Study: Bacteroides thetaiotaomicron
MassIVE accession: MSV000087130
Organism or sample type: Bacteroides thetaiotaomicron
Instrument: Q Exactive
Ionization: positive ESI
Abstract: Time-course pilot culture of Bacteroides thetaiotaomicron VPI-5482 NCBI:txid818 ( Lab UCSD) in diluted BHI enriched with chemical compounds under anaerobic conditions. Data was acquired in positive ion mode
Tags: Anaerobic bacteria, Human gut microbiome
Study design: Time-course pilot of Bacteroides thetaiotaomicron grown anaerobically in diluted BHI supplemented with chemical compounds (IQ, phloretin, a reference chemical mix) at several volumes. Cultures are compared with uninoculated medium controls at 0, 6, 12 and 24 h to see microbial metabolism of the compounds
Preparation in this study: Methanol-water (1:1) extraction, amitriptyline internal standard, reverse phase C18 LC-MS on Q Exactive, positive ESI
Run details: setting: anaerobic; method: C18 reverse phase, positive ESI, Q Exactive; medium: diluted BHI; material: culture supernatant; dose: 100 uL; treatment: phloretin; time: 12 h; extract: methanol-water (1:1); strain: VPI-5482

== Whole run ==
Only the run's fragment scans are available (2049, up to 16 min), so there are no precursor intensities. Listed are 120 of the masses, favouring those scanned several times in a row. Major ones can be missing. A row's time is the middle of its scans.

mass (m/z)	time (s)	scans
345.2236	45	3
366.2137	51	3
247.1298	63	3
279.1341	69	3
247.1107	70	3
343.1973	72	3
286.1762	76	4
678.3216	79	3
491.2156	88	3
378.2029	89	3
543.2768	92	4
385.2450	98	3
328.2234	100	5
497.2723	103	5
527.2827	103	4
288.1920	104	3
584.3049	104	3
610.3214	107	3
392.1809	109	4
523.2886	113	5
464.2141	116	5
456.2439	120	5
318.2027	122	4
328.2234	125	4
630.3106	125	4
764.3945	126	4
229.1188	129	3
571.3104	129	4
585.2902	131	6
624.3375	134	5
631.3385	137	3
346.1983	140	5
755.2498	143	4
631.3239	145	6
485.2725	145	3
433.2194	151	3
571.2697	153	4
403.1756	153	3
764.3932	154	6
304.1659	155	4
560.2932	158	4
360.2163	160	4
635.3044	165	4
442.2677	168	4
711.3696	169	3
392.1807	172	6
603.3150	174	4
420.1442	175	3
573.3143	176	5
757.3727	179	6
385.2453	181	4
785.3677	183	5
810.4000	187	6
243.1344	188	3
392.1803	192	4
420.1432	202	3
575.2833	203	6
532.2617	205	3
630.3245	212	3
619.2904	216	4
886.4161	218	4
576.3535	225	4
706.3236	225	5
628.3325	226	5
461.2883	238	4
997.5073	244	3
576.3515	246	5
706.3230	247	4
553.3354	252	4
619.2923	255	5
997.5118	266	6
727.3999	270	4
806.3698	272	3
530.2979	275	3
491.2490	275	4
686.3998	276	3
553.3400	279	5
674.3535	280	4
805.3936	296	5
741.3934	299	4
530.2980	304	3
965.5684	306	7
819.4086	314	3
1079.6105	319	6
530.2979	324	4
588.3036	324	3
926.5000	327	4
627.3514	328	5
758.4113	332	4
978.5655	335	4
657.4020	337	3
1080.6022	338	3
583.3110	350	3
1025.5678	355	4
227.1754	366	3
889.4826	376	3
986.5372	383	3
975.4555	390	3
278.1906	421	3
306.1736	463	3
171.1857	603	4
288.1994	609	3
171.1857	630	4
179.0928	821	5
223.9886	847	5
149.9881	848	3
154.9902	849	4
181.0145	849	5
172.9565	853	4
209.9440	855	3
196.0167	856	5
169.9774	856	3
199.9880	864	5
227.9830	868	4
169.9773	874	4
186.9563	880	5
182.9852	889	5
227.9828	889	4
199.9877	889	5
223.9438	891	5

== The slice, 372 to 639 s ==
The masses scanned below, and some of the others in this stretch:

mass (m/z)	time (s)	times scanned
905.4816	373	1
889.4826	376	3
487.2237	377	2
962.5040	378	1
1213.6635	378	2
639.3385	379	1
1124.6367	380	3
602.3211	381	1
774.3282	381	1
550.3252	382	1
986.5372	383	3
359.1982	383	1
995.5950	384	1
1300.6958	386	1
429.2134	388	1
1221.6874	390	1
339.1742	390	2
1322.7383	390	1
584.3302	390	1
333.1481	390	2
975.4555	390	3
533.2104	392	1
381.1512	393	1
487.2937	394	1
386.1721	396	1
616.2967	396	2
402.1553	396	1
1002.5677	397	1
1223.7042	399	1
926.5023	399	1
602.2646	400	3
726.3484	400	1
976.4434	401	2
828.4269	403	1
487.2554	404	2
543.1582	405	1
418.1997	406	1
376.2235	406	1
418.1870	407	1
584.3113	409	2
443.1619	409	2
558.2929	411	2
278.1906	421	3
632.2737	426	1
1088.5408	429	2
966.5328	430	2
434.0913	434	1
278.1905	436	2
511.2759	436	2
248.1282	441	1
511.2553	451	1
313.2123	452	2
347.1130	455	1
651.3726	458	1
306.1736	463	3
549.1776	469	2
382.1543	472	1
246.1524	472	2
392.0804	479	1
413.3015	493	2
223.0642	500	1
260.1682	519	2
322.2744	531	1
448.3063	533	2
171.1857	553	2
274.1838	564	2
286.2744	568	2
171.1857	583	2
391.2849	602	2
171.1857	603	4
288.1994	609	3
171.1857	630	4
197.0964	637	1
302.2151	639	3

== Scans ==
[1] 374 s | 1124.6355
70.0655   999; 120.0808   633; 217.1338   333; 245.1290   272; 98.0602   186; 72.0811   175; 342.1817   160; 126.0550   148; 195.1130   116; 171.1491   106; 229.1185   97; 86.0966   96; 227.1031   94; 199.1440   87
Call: Small ions: 171.1491 C9H19N2O+, 126.0550 C6H8NO2+, 120.0808 C8H10N+, 98.0602 C5H8NO+, 86.0966 C5H12N+, 72.0811 C4H10N+, 70.0655 C4H8N+.

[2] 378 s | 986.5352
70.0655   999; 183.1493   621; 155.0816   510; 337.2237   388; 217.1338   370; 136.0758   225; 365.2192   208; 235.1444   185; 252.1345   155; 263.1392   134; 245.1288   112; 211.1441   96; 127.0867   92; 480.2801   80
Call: Tentatively CCC(C)C(NC(=O)C1CCCN1C(=O)CNC(=O)C1CCCN1C(=O)C(Cc1ccccc1)NC(=O)C1CCCN1C(=O)C(Cc1ccc(O)cc1)NC(=O)C(N)C(C)C)C(=O)N1CCCC1C(=O)O or a related isomer (C51H71N9O11, [M+H]+).
Candidates for C51H71N9O11 [M+H]+, with the chance of each:
CCC(C)C(NC(=O)C1CCCN1C(=O)CNC(=O)C1CCCN1C(=O)C(Cc1ccccc1)NC(=O)C1CCCN1C(=O)C(Cc1ccc(O)cc1)NC(=O)C(N)C(C)C)C(=O)N1CCCC1C(=O)O: 0.35
other: 0.65
Peak formulas, by exact mass:
70.0655 C4H8N+
127.0867 C6H11N2O+
136.0758 C8H10NO+
155.0816 C7H11N2O2+
183.1493 C10H19N2O+
211.1441 C11H19N2O2+
217.1338 C13H17N2O+
235.1444 C13H19N2O2+
245.1288 C14H17N2O2+
252.1345 C12H18N3O3+
263.1392 C14H19N2O3+
337.2237 C17H29N4O3+

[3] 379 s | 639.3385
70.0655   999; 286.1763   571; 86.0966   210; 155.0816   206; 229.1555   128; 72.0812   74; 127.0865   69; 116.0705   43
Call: Small ions: 155.0816 C7H11N2O2+, 127.0865 C6H11N2O+, 86.0966 C5H12N+, 72.0812 C4H10N+, 70.0655 C4H8N+.

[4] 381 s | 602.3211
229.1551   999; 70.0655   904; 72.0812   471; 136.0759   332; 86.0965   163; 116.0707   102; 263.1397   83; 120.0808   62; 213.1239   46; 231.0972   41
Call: Small ions: 136.0759 C8H10NO+, 120.0808 C8H10N+, 116.0707 C5H10NO2+, 86.0965 C5H12N+, 72.0812 C4H10N+, 70.0655 C4H8N+. Formula candidates: C33H45N3NaO6+ 0.14.

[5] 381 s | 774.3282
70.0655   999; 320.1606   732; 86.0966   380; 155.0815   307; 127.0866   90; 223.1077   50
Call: Small ions: 155.0815 C7H11N2O2+, 127.0866 C6H11N2O+, 86.0966 C5H12N+, 70.0655 C4H8N+.

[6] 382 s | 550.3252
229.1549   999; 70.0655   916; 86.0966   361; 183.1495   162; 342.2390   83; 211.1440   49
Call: Small ions: 86.0966 C5H12N+, 70.0655 C4H8N+.

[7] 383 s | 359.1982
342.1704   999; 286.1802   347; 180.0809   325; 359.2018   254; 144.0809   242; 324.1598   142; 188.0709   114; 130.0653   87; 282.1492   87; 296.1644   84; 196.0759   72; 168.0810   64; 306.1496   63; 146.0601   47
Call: Ion C20H27N2O4+, likely [M+H]+ of C20H26N2O4; structure open.
Candidates for C20H26N2O4 [M+H]+, with the chance of each:
O=C(O)CCCCCCCC1NC(C(=O)O)Cc2c1[nH]c1ccccc21 (in silico): 0.17
other: 0.83
Peak formulas, by exact mass:
130.0653 C9H8N+
144.0809 C10H10N+
146.0601 C9H8NO+
168.0810 C12H10N+
180.0809 C13H10N+
188.0709 C11H10NO2+
196.0759 C13H10NO+
282.1492 C18H20NO2+
286.1802 C18H24NO2+
296.1644 C19H22NO2+
306.1496 C20H20NO2+
324.1598 C20H22NO3+
342.1704 C20H24NO4+

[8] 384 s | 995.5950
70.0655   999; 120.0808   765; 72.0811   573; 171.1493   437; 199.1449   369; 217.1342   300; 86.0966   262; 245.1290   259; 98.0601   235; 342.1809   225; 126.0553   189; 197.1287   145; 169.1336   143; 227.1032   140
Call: Ion formula probably C50H79N10O11+.
Peak formulas, by exact mass:
70.0655 C4H8N+
72.0811 C4H10N+
86.0966 C5H12N+
98.0601 C5H8NO+
120.0808 C8H10N+
126.0553 C6H8NO2+
169.1336 C9H17N2O+
171.1493 C9H19N2O+
197.1287 C10H17N2O2+
199.1449 C10H19N2O2+
217.1342 C13H17N2O+
245.1290 C14H17N2O2+
342.1809 C19H24N3O3+

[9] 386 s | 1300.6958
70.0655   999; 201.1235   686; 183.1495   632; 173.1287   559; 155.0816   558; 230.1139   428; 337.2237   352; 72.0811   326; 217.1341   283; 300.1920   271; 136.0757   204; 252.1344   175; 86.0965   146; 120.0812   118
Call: Ion formula probably C64H94N13O16+.
Peak formulas, by exact mass:
70.0655 C4H8N+
72.0811 C4H10N+
86.0965 C5H12N+
120.0812 C8H10N+
136.0757 C8H10NO+
155.0816 C7H11N2O2+
173.1287 C8H17N2O2+
183.1495 C10H19N2O+
201.1235 C9H17N2O3+
217.1341 C13H17N2O+
230.1139 C9H16N3O4+
252.1344 C12H18N3O3+
300.1920 C14H26N3O4+
337.2237 C17H29N4O3+

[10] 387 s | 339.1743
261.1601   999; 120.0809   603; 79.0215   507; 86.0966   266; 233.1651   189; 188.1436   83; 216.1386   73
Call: Formula candidates: C17H27N2O3S+ 0.87. If right, neutral C17H26N2O3S, [M+H]+. If C17H27N2O3S+: assigned ions: 261.1601 C15H21N2O2+, 233.1651 C14H21N2O+, 216.1386 C14H18NO+, 188.1436 C13H18N+, 120.0809 C8H10N+, 86.0966 C5H12N+, 79.0215 C2H7OS+.

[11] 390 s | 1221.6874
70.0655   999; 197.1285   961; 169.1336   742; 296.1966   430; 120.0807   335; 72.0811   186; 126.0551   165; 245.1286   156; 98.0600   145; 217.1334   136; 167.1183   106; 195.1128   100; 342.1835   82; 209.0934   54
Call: Small ions: 169.1336 C9H17N2O+, 167.1183 C9H15N2O+, 126.0551 C6H8NO2+, 120.0807 C8H10N+, 98.0600 C5H8NO+, 72.0811 C4H10N+, 70.0655 C4H8N+.

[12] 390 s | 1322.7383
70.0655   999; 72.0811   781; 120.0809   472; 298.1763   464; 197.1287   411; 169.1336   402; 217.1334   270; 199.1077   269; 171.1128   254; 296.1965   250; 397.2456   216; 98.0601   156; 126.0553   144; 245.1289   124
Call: Small ions: 171.1128 C8H15N2O2+, 169.1336 C9H17N2O+, 126.0553 C6H8NO2+, 120.0809 C8H10N+, 98.0601 C5H8NO+, 72.0811 C4H10N+, 70.0655 C4H8N+.

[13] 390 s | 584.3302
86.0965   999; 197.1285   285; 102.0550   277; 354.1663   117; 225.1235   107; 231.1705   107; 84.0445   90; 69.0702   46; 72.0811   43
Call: Ion C27H46N5O9+, likely [M+H]+ of C27H45N5O9; structure open.
Candidates for C27H45N5O9 [M+H]+, with the chance of each:
CCC(C)C(NC(=O)C1CCC(=O)N1)C(=O)NC(CCC(=O)O)C(=O)NC(C(=O)NC(C(=O)O)C(C)C)C(C)CC (in silico): 0.15
other: 0.85
Peak formulas, by exact mass:
69.0702 C5H9+
72.0811 C4H10N+
84.0445 C4H6NO+
86.0965 C5H12N+
102.0550 C4H8NO2+
197.1285 C10H17N2O2+
225.1235 C11H17N2O3+
231.1705 C11H23N2O3+
354.1663 C16H24N3O6+

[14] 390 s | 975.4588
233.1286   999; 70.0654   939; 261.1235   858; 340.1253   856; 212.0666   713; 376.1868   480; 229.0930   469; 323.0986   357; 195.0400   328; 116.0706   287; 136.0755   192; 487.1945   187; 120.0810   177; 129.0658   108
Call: Ion C47H63N10O13+, likely [M+H]+ of C47H62N10O13; structure open. Class: Polypeptides.
Peak formulas, by exact mass:
70.0654 C4H8N+
116.0706 C5H10NO2+
120.0810 C8H10N+
129.0658 C5H9N2O2+
136.0755 C8H10NO+
195.0400 C8H7N2O4+
212.0666 C8H10N3O4+
229.0930 C8H13N4O4+
233.1286 C13H17N2O2+
261.1235 C14H17N2O3+
376.1868 C19H26N3O5+

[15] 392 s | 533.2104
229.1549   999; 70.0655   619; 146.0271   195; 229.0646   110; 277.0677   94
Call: Ion formula probably C22H37N4O7S2+.
Peak formulas, by exact mass:
70.0655 C4H8N+
146.0271 C5H8NO2S+
229.1549 C11H21N2O3+

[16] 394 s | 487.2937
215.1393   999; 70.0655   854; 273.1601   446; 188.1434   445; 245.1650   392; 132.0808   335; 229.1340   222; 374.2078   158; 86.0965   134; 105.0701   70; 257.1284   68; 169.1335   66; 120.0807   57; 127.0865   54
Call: Ion C26H39N4O5+, likely [M+H]+ of C26H38N4O5; structure open.
Peak formulas, by exact mass:
70.0655 C4H8N+
86.0965 C5H12N+
105.0701 C8H9+
120.0807 C8H10N+
127.0865 C6H11N2O+
132.0808 C9H10N+
169.1335 C9H17N2O+
188.1434 C13H18N+
215.1393 C10H19N2O3+
229.1340 C14H17N2O+
245.1650 C15H21N2O+
257.1284 C15H17N2O2+
273.1601 C16H21N2O2+
374.2078 C20H28N3O4+

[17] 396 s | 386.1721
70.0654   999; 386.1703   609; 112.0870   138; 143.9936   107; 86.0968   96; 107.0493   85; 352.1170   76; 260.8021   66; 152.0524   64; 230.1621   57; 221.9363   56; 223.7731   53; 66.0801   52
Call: Small ions: 112.0870 C5H10N3+, 107.0493 C7H7O+, 86.0968 C5H12N+, 70.0654 C4H8N+. Formula candidates: C15H29N3NaO5S+ 0.16; C20H24N3O5+ 0.11.

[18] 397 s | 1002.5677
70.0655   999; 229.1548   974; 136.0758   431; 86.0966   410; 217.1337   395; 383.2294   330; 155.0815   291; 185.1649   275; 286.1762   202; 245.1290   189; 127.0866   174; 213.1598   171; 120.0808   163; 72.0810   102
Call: Ion formula probably C52H76N9O11+.
Peak formulas, by exact mass:
70.0655 C4H8N+
72.0810 C4H10N+
86.0966 C5H12N+
120.0808 C8H10N+
127.0866 C6H11N2O+
136.0758 C8H10NO+
155.0815 C7H11N2O2+
185.1649 C10H21N2O+
213.1598 C11H21N2O2+
217.1337 C13H17N2O+
229.1548 C11H21N2O3+
245.1290 C14H17N2O2+
286.1762 C13H24N3O4+

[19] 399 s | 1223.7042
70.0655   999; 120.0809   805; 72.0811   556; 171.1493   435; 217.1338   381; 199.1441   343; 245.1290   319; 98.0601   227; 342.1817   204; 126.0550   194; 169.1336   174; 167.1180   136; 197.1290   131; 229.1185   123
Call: Ion formula probably C60H95N12O15+.
Peak formulas, by exact mass:
70.0655 C4H8N+
72.0811 C4H10N+
98.0601 C5H8NO+
120.0809 C8H10N+
126.0550 C6H8NO2+
167.1180 C9H15N2O+
169.1336 C9H17N2O+
171.1493 C9H19N2O+
197.1290 C10H17N2O2+
199.1441 C10H19N2O2+
217.1338 C13H17N2O+
229.1185 C10H17N2O4+
245.1290 C14H17N2O2+
342.1817 C19H24N3O3+

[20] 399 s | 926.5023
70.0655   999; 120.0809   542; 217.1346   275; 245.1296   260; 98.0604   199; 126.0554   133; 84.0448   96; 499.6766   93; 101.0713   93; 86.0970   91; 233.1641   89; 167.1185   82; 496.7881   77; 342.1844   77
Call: Ion formula probably C45H68N9O12+.
Peak formulas, by exact mass:
70.0655 C4H8N+
84.0448 C4H6NO+
86.0970 C5H12N+
98.0604 C5H8NO+
101.0713 C4H9N2O+
120.0809 C8H10N+
126.0554 C6H8NO2+
167.1185 C9H15N2O+
217.1346 C13H17N2O+
233.1641 C14H21N2O+
245.1296 C14H17N2O2+

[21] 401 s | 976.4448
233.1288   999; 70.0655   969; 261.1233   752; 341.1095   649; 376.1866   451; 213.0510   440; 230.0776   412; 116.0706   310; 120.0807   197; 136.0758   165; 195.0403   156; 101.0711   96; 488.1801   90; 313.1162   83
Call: Ion formula probably C47H62N9O14+. Class: Polypeptides.
Peak formulas, by exact mass:
70.0655 C4H8N+
101.0711 C4H9N2O+
116.0706 C5H10NO2+
120.0807 C8H10N+
136.0758 C8H10NO+
195.0403 C8H7N2O4+
213.0510 C8H9N2O5+
233.1288 C13H17N2O2+
261.1233 C14H17N2O3+
313.1162 C13H13N8O2+
376.1866 C19H26N3O5+

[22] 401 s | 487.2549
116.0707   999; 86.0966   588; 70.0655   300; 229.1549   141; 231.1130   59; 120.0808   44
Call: Ion formula probably C25H35N4O6+.
Candidates for C25H34N4O6 [M+H]+, with the chance of each:
CC(C)CC(NC(=O)C(Cc1ccccc1)NC(=O)C1CCC(=O)N1)C(=O)N1CCCC1C(=O)O (in silico): 0.14
other: 0.86
Peak formulas, by exact mass:
70.0655 C4H8N+
86.0966 C5H12N+
116.0707 C5H10NO2+
120.0808 C8H10N+
229.1549 C11H21N2O3+
231.1130 C13H15N2O2+

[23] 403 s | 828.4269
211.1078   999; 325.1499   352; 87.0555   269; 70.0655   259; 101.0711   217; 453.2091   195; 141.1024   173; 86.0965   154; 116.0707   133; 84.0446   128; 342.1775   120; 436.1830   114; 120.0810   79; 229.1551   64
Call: Small ions: 141.1024 C7H13N2O+, 120.0810 C8H10N+, 116.0707 C5H10NO2+, 101.0711 C4H9N2O+, 87.0555 C3H7N2O+, 86.0965 C5H12N+, 84.0446 C4H6NO+, 70.0655 C4H8N+.

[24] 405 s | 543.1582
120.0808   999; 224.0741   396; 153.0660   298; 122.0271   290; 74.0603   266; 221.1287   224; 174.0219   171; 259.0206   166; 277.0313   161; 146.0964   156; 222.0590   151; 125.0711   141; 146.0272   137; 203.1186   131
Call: Ion C22H31N4O8S2+, likely [M+H]+ of C22H30N4O8S2; structure open.
Peak formulas, by exact mass:
74.0603 C3H8NO+
120.0808 C8H10N+
122.0271 C3H8NO2S+
125.0711 C6H9N2O+
146.0272 C5H8NO2S+
146.0964 C10H12N+
153.0660 C7H9N2O2+
174.0219 C6H8NO3S+
203.1186 C12H15N2O+
221.1287 C12H17N2O2+
222.0590 C11H12NO2S+
224.0741 C11H14NO2S+

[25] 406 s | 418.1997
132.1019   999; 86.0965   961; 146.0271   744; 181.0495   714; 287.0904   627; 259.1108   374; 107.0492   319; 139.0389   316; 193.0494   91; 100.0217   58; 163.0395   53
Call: Small ions: 139.0389 C7H7O3+, 132.1019 C6H14NO2+, 107.0492 C7H7O+, 86.0965 C5H12N+.

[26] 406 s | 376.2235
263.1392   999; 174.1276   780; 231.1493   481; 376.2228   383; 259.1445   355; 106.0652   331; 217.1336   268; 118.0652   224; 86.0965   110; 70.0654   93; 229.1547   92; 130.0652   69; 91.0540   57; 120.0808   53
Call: Ion formula probably C20H30N3O4+. Class: Carboxylic acids and derivatives.
Peak formulas, by exact mass:
70.0654 C4H8N+
86.0965 C5H12N+
91.0540 C7H7+
106.0652 C7H8N+
118.0652 C8H8N+
120.0808 C8H10N+
130.0652 C9H8N+
174.1276 C12H16N+
217.1336 C13H17N2O+
229.1547 C11H21N2O3+
231.1493 C14H19N2O+
259.1445 C15H19N2O2+
263.1392 C14H19N2O3+
376.2228 C20H30N3O4+ precursor

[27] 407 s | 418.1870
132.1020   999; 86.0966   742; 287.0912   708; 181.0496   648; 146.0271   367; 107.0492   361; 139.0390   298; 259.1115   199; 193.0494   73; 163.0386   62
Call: Ion C22H28NO7+, likely [M+H]+ of C22H27NO7; structure open.
Peak formulas, by exact mass:
86.0966 C5H12N+
107.0492 C7H7O+
132.1020 C6H14NO2+
139.0390 C7H7O3+
163.0386 C9H7O3+
181.0496 C9H9O4+
193.0494 C10H9O4+
259.1115 C19H15O+
287.0912 C16H15O5+

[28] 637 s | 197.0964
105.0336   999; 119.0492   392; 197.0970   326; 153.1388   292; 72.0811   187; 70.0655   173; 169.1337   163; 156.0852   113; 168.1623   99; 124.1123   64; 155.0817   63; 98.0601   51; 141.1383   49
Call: Neutral losses: C6H6 to 119.0492. Small ions: 124.1123 C8H14N+, 72.0811 C4H10N+.

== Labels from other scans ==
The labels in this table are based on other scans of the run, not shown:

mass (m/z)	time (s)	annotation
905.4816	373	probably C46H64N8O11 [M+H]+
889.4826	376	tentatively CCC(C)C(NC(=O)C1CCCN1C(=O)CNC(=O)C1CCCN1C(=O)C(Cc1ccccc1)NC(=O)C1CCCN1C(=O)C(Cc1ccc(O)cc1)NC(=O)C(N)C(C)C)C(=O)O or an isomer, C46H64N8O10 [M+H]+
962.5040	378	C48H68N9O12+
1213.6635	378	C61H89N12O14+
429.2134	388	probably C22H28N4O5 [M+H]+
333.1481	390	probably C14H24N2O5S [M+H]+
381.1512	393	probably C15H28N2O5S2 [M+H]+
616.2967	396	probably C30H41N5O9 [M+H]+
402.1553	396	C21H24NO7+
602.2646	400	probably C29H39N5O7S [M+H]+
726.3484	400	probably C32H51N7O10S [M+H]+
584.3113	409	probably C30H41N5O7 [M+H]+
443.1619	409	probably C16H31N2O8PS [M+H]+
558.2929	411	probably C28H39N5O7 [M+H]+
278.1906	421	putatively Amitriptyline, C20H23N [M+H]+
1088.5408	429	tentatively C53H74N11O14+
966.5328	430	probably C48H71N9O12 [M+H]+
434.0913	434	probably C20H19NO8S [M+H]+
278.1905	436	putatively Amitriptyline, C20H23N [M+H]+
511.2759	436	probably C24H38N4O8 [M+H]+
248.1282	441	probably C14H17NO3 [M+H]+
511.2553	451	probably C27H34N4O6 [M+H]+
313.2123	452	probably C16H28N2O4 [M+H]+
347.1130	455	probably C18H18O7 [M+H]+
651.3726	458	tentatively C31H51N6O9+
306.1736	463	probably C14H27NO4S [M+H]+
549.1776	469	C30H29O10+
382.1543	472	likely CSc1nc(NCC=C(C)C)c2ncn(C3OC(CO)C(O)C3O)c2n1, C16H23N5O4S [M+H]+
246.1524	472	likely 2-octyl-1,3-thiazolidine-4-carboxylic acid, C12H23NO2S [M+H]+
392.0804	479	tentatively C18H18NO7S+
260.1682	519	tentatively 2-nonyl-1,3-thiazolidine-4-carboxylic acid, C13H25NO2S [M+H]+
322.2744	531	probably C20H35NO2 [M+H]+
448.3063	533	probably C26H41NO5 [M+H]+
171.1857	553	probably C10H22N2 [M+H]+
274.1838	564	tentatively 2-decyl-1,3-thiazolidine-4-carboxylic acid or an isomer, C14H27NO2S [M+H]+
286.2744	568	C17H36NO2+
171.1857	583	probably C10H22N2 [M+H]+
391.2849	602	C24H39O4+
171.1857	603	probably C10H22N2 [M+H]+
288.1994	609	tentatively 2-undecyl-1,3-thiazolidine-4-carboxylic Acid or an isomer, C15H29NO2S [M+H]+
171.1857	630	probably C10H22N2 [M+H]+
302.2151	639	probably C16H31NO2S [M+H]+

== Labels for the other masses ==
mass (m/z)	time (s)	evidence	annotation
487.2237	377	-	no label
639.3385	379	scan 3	no label
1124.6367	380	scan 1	no label
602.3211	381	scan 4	no label
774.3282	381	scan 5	no label
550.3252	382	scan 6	no label
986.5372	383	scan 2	tentatively CCC(C)C(NC(=O)C1CCCN1C(=O)CNC(=O)C1CCCN1C(=O)C(Cc1ccccc1)NC(=O)C1CCCN1C(=O)C(Cc1ccc(O)cc1)NC(=O)C(N)C(C)C)C(=O)N1CCCC1C(=O)O or an isomer, C51H71N9O11 [M+H]+
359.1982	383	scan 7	probably C20H26N2O4 [M+H]+
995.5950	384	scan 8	tentatively C50H79N10O11+
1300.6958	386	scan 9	tentatively C64H94N13O16+
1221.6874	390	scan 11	no label
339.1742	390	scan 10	no label
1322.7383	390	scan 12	no label
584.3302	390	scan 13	probably C27H45N5O9 [M+H]+
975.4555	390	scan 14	probably C47H62N10O13 [M+H]+
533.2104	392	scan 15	tentatively C22H37N4O7S2+
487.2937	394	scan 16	probably C26H38N4O5 [M+H]+
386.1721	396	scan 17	no label
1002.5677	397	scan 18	tentatively C52H76N9O11+
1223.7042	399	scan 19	tentatively C60H95N12O15+
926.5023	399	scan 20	tentatively C45H68N9O12+
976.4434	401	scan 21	tentatively C47H62N9O14+
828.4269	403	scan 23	no label
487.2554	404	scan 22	tentatively C25H35N4O6+
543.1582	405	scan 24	probably C22H30N4O8S2 [M+H]+
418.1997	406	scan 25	no label
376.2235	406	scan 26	tentatively C20H30N3O4+
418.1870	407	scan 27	probably C22H27NO7 [M+H]+
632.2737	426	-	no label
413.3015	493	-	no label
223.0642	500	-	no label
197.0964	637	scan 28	no label